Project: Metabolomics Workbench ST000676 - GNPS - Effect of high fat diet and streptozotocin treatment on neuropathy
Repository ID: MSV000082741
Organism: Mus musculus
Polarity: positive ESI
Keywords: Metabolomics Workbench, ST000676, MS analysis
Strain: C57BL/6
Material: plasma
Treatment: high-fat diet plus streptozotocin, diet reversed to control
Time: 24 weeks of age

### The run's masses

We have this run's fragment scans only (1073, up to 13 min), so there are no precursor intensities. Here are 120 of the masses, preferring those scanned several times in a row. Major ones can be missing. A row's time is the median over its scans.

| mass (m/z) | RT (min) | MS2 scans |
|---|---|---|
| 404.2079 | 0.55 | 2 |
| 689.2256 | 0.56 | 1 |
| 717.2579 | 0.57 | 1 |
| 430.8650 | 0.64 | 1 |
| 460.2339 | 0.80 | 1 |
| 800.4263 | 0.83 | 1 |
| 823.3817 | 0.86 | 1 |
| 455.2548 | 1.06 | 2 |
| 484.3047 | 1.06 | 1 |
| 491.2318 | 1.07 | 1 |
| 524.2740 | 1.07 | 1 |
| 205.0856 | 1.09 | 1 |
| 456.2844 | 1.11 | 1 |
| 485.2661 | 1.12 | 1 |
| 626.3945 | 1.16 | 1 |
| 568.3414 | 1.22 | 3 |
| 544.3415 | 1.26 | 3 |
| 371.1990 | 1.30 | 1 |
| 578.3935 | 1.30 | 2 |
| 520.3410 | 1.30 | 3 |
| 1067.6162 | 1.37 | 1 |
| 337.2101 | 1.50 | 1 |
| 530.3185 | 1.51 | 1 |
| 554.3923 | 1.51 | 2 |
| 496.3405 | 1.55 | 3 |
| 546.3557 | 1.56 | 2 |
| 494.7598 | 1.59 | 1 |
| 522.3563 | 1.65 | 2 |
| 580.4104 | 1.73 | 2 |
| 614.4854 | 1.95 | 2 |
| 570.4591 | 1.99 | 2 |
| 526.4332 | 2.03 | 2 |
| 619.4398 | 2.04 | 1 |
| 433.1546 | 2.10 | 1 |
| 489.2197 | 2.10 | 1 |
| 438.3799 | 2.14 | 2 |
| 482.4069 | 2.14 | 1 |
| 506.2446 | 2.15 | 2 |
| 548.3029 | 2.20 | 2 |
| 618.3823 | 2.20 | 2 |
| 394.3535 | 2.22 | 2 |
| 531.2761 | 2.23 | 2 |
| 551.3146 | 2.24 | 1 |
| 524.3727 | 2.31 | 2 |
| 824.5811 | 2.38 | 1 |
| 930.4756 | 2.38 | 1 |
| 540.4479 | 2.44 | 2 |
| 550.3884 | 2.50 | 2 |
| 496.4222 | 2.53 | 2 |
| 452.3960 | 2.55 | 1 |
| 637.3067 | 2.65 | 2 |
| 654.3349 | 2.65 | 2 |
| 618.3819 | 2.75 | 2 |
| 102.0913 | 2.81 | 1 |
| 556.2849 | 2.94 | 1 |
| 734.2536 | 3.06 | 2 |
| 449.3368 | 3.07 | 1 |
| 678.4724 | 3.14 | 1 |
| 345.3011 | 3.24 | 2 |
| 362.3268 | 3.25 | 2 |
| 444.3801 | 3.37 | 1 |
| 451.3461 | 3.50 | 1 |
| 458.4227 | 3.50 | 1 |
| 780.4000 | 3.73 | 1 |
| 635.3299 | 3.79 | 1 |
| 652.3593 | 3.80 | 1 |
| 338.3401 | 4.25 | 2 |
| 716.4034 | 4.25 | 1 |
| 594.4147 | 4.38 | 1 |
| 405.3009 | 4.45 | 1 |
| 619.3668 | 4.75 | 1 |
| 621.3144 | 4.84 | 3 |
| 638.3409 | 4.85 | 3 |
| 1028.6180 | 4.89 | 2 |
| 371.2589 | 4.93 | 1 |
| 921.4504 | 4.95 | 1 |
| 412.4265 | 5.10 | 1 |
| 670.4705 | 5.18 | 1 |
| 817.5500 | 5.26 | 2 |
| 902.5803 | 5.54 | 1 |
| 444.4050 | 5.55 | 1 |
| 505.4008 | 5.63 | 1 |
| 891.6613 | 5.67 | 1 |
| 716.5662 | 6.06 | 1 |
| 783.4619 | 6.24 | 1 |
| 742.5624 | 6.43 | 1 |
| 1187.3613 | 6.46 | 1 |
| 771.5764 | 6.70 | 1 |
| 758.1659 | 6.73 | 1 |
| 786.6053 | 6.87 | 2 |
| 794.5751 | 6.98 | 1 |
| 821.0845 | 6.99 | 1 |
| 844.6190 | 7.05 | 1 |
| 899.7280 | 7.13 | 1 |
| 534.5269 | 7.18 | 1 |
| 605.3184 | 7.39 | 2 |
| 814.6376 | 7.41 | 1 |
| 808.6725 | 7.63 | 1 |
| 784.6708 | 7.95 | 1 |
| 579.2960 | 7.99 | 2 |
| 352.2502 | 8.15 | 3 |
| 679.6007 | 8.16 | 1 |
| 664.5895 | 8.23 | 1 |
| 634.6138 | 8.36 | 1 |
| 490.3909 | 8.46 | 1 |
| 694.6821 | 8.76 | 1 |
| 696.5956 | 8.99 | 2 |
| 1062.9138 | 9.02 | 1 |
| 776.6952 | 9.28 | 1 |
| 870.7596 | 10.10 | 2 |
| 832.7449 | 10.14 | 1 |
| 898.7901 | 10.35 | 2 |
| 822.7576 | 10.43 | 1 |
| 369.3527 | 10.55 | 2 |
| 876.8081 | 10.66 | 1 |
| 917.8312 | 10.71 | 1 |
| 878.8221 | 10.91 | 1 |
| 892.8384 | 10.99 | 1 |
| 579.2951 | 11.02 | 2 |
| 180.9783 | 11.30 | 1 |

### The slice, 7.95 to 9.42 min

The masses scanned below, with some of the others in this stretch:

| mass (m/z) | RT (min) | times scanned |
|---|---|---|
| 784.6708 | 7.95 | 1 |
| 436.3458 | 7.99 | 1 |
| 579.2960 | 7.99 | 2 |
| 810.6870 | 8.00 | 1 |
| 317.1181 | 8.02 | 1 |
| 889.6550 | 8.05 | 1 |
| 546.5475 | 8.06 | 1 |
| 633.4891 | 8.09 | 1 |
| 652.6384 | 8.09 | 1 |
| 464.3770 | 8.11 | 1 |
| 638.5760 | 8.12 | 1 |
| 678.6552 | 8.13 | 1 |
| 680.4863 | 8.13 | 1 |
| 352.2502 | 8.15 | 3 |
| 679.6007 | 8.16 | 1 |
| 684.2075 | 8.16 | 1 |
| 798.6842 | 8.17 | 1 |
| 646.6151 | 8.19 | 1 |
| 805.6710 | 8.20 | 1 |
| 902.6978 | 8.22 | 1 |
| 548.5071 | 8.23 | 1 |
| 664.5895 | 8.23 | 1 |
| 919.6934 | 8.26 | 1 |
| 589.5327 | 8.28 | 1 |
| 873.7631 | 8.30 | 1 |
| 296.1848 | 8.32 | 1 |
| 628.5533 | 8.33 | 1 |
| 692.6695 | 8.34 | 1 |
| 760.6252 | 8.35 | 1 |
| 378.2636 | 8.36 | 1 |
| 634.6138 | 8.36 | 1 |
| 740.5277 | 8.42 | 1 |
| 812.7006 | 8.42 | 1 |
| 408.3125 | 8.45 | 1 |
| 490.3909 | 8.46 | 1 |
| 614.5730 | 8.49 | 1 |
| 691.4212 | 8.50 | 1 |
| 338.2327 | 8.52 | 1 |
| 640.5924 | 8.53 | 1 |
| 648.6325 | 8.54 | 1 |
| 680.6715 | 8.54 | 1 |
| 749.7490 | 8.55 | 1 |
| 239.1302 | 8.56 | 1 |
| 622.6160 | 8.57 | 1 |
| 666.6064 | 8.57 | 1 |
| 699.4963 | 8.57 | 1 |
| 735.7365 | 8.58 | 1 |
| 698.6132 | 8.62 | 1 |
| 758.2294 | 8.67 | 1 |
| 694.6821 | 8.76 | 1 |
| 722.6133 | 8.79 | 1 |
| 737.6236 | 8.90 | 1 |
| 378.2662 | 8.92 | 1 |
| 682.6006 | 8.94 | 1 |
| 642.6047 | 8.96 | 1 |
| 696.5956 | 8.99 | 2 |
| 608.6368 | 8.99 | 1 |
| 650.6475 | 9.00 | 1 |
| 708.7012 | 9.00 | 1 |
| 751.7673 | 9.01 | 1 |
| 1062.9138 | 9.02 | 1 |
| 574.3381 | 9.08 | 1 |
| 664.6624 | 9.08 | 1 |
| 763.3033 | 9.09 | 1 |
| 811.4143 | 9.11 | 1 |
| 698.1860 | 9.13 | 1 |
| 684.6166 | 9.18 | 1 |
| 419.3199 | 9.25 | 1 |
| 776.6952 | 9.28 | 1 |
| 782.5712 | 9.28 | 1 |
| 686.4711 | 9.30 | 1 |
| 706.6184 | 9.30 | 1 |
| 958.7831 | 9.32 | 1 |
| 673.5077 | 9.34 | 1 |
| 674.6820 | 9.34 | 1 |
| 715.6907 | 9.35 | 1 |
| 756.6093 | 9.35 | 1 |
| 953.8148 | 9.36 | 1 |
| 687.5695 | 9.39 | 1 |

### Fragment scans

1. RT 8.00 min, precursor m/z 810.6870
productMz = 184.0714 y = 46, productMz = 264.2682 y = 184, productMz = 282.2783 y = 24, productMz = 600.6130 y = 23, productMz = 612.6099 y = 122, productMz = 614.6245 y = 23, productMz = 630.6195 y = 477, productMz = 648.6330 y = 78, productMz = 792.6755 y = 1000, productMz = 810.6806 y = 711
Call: Tentatively the lipid HexCer 42:2;O2 (C48H91NO8, [M+H]+).
Peaks:
m/z 810.6806 C48H92NO8+ precursor
m/z 792.6755 C48H90NO7+ (H2O lost)
m/z 648.6330 C42H82NO3+ (C6H10O5 lost)
m/z 630.6195 C42H80NO2+ (C6H12O6 lost)
m/z 612.6099 C42H78NO+ (C6H14O7 lost)
m/z 264.2682 C18H34N+

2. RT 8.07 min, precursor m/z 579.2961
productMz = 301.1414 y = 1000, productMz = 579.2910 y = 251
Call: Ion formula C32H44NaO8+; adduct and structure open. A better scan would help confirm this.

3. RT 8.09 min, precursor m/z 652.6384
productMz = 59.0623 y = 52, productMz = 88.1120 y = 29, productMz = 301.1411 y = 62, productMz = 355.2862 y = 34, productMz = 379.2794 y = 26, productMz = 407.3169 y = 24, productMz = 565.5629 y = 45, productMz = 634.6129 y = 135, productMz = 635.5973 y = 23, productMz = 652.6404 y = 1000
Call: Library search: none. Formula: undetermined. Low-mass fragments fit 88.1120 C5H14N+.

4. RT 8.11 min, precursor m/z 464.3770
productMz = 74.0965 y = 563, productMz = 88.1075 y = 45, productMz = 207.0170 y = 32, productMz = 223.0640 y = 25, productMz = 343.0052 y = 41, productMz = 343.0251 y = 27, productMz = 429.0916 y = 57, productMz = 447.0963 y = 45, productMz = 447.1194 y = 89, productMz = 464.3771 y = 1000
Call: Best ion formula, uncertain: C28H50NO4+. A better scan would help confirm this.
Peaks:
m/z 464.3771 C28H50NO4+ precursor
m/z 74.0965 C4H12N+

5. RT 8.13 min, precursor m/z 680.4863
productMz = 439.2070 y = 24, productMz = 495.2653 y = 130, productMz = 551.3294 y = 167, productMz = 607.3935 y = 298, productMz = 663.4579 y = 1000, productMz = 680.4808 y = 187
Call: [M+NH4]+ of C42H63O4P; probably Tris(2,4-di-tert-butylphenyl)phosphate, CC(C)(C)c1ccc(OP(=O)(Oc2ccc(C(C)(C)C)cc2C(C)(C)C)Oc2ccc(C(C)(C)C)cc2C(C)(C)C)c(C(C)(C)C)c1 or a near isomer. Likely class: Organic phosphoric acids and derivatives.
Ranked candidates for C42H63O4P [M+NH4]+:
Tris(2,4-di-tert-butylphenyl)phosphate, CC(C)(C)c1ccc(OP(=O)(Oc2ccc(C(C)(C)C)cc2C(C)(C)C)Oc2ccc(C(C)(C)C)cc2C(C)(C)C)c(C(C)(C)C)c1 (0.39)
not listed (0.61)
Peaks:
m/z 680.4808 C42H67NO4P+ precursor
m/z 663.4579 C42H64O4P+ (NH3 lost)
m/z 607.3935 C38H56O4P+ (C4H11N lost)
m/z 551.3294 C34H48O4P+ (C8H19N lost)
m/z 495.2653 C30H40O4P+ (C12H27N lost)

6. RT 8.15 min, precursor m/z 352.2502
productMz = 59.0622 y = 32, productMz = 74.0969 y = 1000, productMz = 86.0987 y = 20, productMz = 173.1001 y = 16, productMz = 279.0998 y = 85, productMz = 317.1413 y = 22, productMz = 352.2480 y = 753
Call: Ion formula C20H34NO4+; adduct and structure open.
Peaks:
m/z 352.2480 C20H34NO4+ precursor
m/z 74.0969 C4H12N+

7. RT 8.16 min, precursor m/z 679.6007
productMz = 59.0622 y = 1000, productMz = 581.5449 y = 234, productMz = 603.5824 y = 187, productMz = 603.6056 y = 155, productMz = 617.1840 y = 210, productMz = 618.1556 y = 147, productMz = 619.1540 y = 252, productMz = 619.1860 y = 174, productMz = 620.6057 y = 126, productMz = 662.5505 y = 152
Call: Best ion formula, uncertain: C41H79N2O5+. This ion alone may not settle the call.

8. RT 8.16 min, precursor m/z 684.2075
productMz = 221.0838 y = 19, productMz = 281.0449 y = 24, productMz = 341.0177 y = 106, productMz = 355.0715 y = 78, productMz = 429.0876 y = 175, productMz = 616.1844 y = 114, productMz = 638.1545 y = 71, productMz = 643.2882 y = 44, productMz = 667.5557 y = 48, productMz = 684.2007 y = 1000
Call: Likely siloxane background ion. A better scan would help confirm this.

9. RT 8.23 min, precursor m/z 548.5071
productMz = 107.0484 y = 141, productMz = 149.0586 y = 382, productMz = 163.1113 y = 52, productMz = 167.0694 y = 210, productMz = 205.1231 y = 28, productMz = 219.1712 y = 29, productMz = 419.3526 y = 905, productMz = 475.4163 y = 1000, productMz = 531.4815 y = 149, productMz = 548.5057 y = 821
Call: [M+NH4]+ of C35H62O3; probably Irganox 1076, CCCCCCCCCCCCCCCCCCOC(=O)CCc1cc(C(C)(C)C)c(O)c(C(C)(C)C)c1 or a near isomer. Likely class: Fatty Acyls.
Peaks:
m/z 548.5057 C35H66NO3+ precursor
m/z 475.4163 C31H55O3+ (C4H11N lost)
m/z 419.3526 C27H47O3+ (C8H19N lost)
m/z 167.0694 C9H11O3+
m/z 163.1113 C11H15O+
m/z 149.0586 C9H9O2+
m/z 107.0484 C7H7O+

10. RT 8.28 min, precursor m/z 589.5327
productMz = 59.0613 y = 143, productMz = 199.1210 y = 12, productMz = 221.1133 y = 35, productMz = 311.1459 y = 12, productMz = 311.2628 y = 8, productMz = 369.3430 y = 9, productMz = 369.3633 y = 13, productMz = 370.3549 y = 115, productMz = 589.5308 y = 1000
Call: Best ion formula, uncertain: C37H69N2O3+. This ion alone may not settle the call.
Peaks:
m/z 589.5308 C37H69N2O3+ precursor
m/z 369.3430 C22H45N2O2+
m/z 199.1210 C13H15N2+
m/z 59.0613 C2H7N2+

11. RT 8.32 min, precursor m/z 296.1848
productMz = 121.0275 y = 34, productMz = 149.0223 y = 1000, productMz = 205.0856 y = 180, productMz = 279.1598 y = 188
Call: [M+NH4]+ of C16H22O4; probably Dibutyl phthalate, CCCCOC(=O)c1ccccc1C(=O)OCCCC or a near isomer. Likely class: Benzene and substituted derivatives.
Ranked candidates for C16H22O4 [M+NH4]+:
Dibutyl phthalate, CCCCOC(=O)c1ccccc1C(=O)OCCCC (0.45)
Diisobutyl phthalate, CC(C)COC(=O)c1ccccc1C(=O)OCC(C)C (0.03)
not listed (0.52)
Peaks:
m/z 279.1598 C16H23O4+ (NH3 lost)
m/z 149.0223 C8H5O3+

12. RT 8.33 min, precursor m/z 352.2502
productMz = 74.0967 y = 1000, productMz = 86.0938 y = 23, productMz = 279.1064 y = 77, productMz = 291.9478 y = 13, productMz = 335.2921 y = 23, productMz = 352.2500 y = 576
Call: Ion formula C20H34NO4+; adduct and structure open. A better scan would help confirm this.
Peaks:
m/z 352.2500 C20H34NO4+ precursor
m/z 74.0967 C4H12N+

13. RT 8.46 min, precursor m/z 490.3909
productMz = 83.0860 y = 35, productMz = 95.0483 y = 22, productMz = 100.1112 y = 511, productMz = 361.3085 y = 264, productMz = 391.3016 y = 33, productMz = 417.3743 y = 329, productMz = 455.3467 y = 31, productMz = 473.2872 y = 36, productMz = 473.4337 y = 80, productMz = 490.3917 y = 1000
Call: Best ion formula, uncertain: C30H52NO4+.
Peaks:
m/z 490.3917 C30H52NO4+ precursor
m/z 455.3467 C30H47O3+ (H2O + NH3 lost)
m/z 417.3743 C28H49O2+ (C2H3NO2 lost)
m/z 391.3016 C28H39O+
m/z 361.3085 C24H41O2+ (C6H11NO2 lost)
m/z 100.1112 C6H14N+
m/z 95.0483 C6H7O+
m/z 83.0860 C6H11+

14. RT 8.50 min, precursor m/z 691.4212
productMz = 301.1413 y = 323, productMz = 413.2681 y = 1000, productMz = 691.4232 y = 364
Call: Best ion formula, uncertain: C40H60NaO8+.

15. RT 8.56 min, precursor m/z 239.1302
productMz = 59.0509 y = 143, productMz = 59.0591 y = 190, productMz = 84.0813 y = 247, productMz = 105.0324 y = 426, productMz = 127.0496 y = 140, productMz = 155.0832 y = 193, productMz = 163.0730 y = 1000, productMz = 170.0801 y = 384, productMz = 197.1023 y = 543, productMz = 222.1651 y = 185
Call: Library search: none. Formula: undetermined. Low-mass fragments fit 84.0813 C5H10N+, 59.0591 C2H7N2+. Often a marker: 84.0813 (lysine or pipecolate immonium); isomers are possible.

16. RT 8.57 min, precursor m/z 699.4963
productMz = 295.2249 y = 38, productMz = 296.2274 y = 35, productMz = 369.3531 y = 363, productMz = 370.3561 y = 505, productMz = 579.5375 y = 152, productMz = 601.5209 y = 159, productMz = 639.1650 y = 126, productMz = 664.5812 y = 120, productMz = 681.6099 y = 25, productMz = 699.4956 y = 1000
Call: Probably PA 34:0, C37H73O8P, as [M+Na]+.
Peaks:
m/z 699.4956 C37H73NaO8P+ precursor
m/z 601.5209 C37H70NaO4+ (H3PO4 lost)
m/z 369.3531 C27H45+

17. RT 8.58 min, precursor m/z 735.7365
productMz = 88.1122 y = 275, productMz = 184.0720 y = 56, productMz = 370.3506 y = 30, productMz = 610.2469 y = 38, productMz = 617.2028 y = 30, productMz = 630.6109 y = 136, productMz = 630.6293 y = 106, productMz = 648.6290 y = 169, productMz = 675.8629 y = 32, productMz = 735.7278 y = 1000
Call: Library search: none. Candidate ion formulas, none certain: C47H95N2O3+, score 0.18. Low-mass fragments fit 88.1122 C5H14N+.

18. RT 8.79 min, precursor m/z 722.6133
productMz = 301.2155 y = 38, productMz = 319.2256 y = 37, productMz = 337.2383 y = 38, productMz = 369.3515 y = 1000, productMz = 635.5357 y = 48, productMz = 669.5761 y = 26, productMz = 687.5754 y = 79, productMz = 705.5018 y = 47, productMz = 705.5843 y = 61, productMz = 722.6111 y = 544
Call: Lipid CE 20:4;O2 (C47H76O4, [M+NH4]+); chains and positions are not fixed.
Peaks:
m/z 722.6111 C47H80NO4+ precursor
m/z 705.5843 C47H77O4+ (NH3 lost)
m/z 687.5754 C47H75O3+ (H2O + NH3 lost)
m/z 635.5357 C43H71O3+ (C4H9NO lost)
m/z 369.3515 C27H45+

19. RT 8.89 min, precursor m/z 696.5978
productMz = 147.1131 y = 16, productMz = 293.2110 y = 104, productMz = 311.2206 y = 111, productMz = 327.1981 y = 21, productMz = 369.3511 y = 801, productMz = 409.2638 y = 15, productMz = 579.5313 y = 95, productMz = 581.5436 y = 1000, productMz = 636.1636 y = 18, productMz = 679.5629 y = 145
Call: C45H78NO4+; most likely C45H74O4 as [M+NH4]+. No structure assigned. Likely class: Steroids and steroid derivatives.
Peaks:
m/z 679.5629 C45H75O4+ (NH3 lost)
m/z 581.5436 C37H73O4+ (C8H5N lost)
m/z 579.5313 C37H71O4+ (C8H7N lost)
m/z 369.3511 C27H45+
m/z 311.2206 C18H31O4+
m/z 293.2110 C18H29O3+

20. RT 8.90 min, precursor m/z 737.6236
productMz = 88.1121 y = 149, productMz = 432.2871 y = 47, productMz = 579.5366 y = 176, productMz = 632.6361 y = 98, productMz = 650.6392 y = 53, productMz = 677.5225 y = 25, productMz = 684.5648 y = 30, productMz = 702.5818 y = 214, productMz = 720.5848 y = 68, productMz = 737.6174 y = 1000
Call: Ion formula C47H81N2O4+; adduct and structure open. This ion alone may not settle the call.
Peaks:
m/z 737.6174 C47H81N2O4+ precursor
m/z 720.5848 C47H78NO4+ (NH3 lost)
m/z 702.5818 C47H76NO3+ (H2O + NH3 lost)
m/z 684.5648 C47H74NO2+ (2 H2O + NH3 lost)
m/z 579.5366 C37H71O4+ (C10H10N2 lost)
m/z 88.1121 C5H14N+

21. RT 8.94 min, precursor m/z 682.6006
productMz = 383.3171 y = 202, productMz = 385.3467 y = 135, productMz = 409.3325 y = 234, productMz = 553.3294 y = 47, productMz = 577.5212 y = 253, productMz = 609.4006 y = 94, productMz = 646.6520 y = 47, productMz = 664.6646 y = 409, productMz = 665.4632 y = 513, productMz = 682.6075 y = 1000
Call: [M+NH4]+ of TG 38:1, C41H76O6 (rule-based lipid annotation).
Peaks:
m/z 577.5212 C37H69O4+ (C4H11NO2 lost)
m/z 409.3325 C25H45O4+
m/z 383.3171 C23H43O4+

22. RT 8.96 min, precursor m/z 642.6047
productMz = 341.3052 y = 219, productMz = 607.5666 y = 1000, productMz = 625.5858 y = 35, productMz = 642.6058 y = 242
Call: Best ion formula, uncertain: C39H80NO5+.
Peaks:
m/z 642.6058 C39H80NO5+ precursor
m/z 607.5666 C39H75O4+ (H2O + NH3 lost)
m/z 341.3052 C21H41O3+

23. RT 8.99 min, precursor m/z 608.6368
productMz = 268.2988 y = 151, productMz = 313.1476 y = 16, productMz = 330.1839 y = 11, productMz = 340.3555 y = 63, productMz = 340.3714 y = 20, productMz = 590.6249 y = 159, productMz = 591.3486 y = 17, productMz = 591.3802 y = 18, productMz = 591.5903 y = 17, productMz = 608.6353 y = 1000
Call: C40H82NO2+; most likely C40H81NO2 as [M+H]+. No structure assigned. Likely class: Fatty Acyls.
Peaks:
m/z 608.6353 C40H82NO2+ precursor
m/z 590.6249 C40H80NO+ (H2O lost)
m/z 340.3555 C22H46NO+
m/z 268.2988 C18H38N+

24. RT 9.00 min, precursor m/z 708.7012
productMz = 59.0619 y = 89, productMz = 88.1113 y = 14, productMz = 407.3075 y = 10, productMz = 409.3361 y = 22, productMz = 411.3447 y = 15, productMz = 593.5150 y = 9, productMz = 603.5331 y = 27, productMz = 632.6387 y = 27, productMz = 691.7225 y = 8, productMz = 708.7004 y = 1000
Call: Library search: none. Formula: undetermined. Low-mass fragments fit 88.1113 C5H14N+, 59.0619 C2H7N2+.

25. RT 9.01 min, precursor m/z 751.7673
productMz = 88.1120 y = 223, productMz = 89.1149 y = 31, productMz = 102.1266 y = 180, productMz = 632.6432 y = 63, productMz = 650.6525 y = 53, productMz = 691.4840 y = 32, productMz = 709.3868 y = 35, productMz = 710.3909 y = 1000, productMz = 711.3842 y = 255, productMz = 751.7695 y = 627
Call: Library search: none. Formula: undetermined. Low-mass fragments fit 102.1266 C6H16N+, 88.1120 C5H14N+.

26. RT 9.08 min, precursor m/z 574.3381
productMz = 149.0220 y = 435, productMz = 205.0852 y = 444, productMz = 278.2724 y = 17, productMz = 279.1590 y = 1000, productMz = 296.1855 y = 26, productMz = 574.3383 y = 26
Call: Best ion formula, uncertain: C32H48NO8+. This ion alone may not settle the call.
Peaks:
m/z 574.3383 C32H48NO8+ precursor
m/z 279.1590 C16H23O4+
m/z 205.0852 C12H13O3+
m/z 149.0220 C8H5O3+

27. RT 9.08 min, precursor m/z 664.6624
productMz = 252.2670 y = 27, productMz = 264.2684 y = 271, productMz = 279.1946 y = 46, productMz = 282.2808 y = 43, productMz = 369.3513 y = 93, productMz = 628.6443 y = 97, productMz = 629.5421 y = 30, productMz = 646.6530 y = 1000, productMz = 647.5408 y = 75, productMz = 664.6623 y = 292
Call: C43H86NO3+; most likely C43H85NO3 as [M+H]+. No structure assigned. Likely class: Sphingolipids.
Peaks:
m/z 664.6623 C43H86NO3+ precursor
m/z 646.6530 C43H84NO2+ (H2O lost)
m/z 282.2808 C18H36NO+
m/z 264.2684 C18H34N+

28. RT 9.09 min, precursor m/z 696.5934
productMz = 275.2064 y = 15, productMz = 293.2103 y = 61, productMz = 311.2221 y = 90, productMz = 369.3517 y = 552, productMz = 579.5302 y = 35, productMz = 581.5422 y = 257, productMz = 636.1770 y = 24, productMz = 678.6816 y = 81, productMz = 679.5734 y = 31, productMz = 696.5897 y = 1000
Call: Ion formula C45H78NO4+; adduct and structure open. Likely class: Steroids and steroid derivatives.
Peaks:
m/z 696.5897 C45H78NO4+ precursor
m/z 579.5302 C37H71O4+ (C8H7N lost)
m/z 369.3517 C27H45+
m/z 311.2221 C18H31O4+
m/z 293.2103 C18H29O3+

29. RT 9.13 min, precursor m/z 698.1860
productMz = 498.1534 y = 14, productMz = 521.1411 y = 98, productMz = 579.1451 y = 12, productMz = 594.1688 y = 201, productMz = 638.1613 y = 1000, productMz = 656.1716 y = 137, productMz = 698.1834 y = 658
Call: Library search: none. Formula: undetermined. Precursor loses C2H2O to 656.1716, C2H4O2 to 638.1613.

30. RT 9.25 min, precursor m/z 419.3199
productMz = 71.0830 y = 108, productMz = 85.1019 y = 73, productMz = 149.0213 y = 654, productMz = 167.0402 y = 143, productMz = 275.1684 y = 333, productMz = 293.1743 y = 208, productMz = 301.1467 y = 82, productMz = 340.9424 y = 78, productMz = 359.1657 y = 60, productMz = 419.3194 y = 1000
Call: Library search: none. Candidate ion formulas, none certain: C23H47O4S+, score 0.13. Low-mass fragments fit 85.1019 C6H13+.

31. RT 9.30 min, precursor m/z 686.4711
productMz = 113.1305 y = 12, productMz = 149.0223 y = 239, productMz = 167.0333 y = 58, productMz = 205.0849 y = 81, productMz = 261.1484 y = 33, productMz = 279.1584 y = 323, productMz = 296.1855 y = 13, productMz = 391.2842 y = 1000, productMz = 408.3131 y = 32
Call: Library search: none. Candidate ion formulas, none certain: C40H64NO8+, score 0.09.

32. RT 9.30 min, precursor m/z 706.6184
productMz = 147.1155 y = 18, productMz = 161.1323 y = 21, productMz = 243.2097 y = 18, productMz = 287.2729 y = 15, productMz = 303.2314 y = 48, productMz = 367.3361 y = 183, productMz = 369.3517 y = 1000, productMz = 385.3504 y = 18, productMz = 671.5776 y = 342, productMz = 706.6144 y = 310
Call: Lipid CE 20:4;O (C47H76O3, [M+NH4]+); chains and positions are not fixed.
Peaks:
m/z 706.6144 C47H80NO3+ precursor
m/z 671.5776 C47H75O2+ (H2O + NH3 lost)
m/z 369.3517 C27H45+
m/z 367.3361 C27H43+
m/z 303.2314 C20H31O2+

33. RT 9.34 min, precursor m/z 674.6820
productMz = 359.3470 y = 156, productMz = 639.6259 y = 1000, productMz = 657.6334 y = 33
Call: Likely inorganic or metal-containing ion.

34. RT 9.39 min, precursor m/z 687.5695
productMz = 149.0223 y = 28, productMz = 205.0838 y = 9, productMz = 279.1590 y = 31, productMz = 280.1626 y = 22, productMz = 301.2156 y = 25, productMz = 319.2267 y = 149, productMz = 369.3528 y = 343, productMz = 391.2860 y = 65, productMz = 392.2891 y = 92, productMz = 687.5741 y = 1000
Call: C47H75O3+; most likely C47H74O3 as [M+H]+. No structure assigned. Likely class: Steroids and steroid derivatives.
Peaks:
m/z 687.5741 C47H75O3+ precursor
m/z 369.3528 C27H45+
m/z 319.2267 C20H31O3+
m/z 301.2156 C20H29O2+
m/z 149.0223 C8H5O3+

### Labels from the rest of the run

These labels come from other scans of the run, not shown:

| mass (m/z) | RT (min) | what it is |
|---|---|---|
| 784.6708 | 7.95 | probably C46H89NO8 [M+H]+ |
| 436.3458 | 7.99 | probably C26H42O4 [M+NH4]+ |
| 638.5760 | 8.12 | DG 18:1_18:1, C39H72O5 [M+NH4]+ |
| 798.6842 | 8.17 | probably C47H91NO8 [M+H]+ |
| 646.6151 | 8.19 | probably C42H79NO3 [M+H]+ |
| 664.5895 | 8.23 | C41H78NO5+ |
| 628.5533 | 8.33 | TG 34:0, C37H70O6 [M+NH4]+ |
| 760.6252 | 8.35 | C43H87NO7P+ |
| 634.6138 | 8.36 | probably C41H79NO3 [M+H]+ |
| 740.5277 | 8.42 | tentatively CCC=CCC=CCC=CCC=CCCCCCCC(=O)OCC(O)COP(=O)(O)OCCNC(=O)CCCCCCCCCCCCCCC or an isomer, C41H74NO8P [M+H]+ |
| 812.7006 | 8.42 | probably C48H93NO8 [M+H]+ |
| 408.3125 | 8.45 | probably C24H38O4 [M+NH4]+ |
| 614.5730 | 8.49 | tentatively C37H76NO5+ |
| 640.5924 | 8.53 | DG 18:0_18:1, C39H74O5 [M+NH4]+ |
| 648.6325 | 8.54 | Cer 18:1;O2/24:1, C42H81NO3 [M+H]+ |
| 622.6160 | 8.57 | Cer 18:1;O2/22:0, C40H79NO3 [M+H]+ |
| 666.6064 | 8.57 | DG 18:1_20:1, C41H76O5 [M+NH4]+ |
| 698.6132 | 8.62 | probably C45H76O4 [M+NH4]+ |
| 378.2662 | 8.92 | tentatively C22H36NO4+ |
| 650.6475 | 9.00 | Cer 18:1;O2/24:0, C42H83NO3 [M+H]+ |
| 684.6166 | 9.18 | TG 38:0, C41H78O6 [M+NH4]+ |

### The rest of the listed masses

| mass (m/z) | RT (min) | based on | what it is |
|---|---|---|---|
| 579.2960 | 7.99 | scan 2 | probably C32H44NaO8+ |
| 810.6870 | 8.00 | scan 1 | tentatively HexCer 42:2;O2, C48H91NO8 [M+H]+ |
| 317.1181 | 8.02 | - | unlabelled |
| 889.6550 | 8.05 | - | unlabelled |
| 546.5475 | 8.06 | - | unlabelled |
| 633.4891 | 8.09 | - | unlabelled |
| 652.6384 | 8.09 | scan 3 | unlabelled |
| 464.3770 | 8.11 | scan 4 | tentatively C28H50NO4+ |
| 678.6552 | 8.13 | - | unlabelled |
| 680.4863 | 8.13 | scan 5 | likely Tris(2,4-di-tert-butylphenyl)phosphate or an isomer, C42H63O4P [M+NH4]+, usually a lab contaminant |
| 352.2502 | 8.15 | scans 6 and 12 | C20H34NO4+ |
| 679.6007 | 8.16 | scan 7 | tentatively C41H79N2O5+ |
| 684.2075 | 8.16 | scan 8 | probably a siloxane background ion |
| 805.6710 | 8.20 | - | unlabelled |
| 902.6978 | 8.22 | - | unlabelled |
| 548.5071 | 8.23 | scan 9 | likely Irganox 1076 or an isomer, C35H62O3 [M+NH4]+, usually a lab contaminant |
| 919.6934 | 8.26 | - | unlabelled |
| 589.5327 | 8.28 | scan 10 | tentatively C37H69N2O3+ |
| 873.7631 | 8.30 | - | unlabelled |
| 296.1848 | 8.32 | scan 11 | likely Dibutyl phthalate or an isomer, C16H22O4 [M+NH4]+, usually a lab contaminant |
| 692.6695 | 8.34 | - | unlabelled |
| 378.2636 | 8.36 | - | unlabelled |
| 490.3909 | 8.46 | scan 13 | tentatively C30H52NO4+ |
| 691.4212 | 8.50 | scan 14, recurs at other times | tentatively C40H60NaO8+ (perhaps background, or a peak's tail) |
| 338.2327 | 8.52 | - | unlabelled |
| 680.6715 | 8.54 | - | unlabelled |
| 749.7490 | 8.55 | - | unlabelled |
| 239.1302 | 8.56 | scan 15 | unlabelled |
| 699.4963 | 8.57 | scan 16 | likely PA 34:0, C37H73O8P [M+Na]+ |
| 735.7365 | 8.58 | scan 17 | unlabelled |
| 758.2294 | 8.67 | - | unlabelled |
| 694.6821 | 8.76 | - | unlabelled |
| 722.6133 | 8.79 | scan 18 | CE 20:4;O2, C47H76O4 [M+NH4]+ |
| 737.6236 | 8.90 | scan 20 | probably C47H81N2O4+ |
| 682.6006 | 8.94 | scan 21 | TG 38:1, C41H76O6 [M+NH4]+ |
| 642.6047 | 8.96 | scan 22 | tentatively C39H80NO5+ |
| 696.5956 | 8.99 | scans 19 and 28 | probably C45H74O4 [M+NH4]+ |
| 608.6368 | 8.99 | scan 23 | probably C40H81NO2 [M+H]+ |
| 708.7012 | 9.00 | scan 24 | unlabelled |
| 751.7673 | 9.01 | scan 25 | unlabelled |
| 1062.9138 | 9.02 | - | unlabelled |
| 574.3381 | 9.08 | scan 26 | tentatively C32H48NO8+ |
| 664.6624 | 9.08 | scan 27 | probably C43H85NO3 [M+H]+ |
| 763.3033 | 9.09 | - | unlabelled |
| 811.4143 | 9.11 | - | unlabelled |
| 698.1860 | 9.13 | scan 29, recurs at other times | unlabelled (perhaps background, or a peak's tail) |
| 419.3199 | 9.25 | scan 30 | unlabelled |
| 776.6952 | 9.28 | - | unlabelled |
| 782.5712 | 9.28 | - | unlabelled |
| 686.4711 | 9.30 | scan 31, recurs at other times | unlabelled (perhaps background, or a peak's tail) |
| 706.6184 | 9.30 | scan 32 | CE 20:4;O, C47H76O3 [M+NH4]+ |
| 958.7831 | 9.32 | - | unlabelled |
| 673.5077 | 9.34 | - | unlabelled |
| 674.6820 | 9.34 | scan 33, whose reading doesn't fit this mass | unlabelled |
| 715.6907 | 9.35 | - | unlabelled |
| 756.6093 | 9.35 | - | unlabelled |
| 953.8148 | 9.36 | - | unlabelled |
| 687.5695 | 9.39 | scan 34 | probably C47H74O3 [M+H]+ |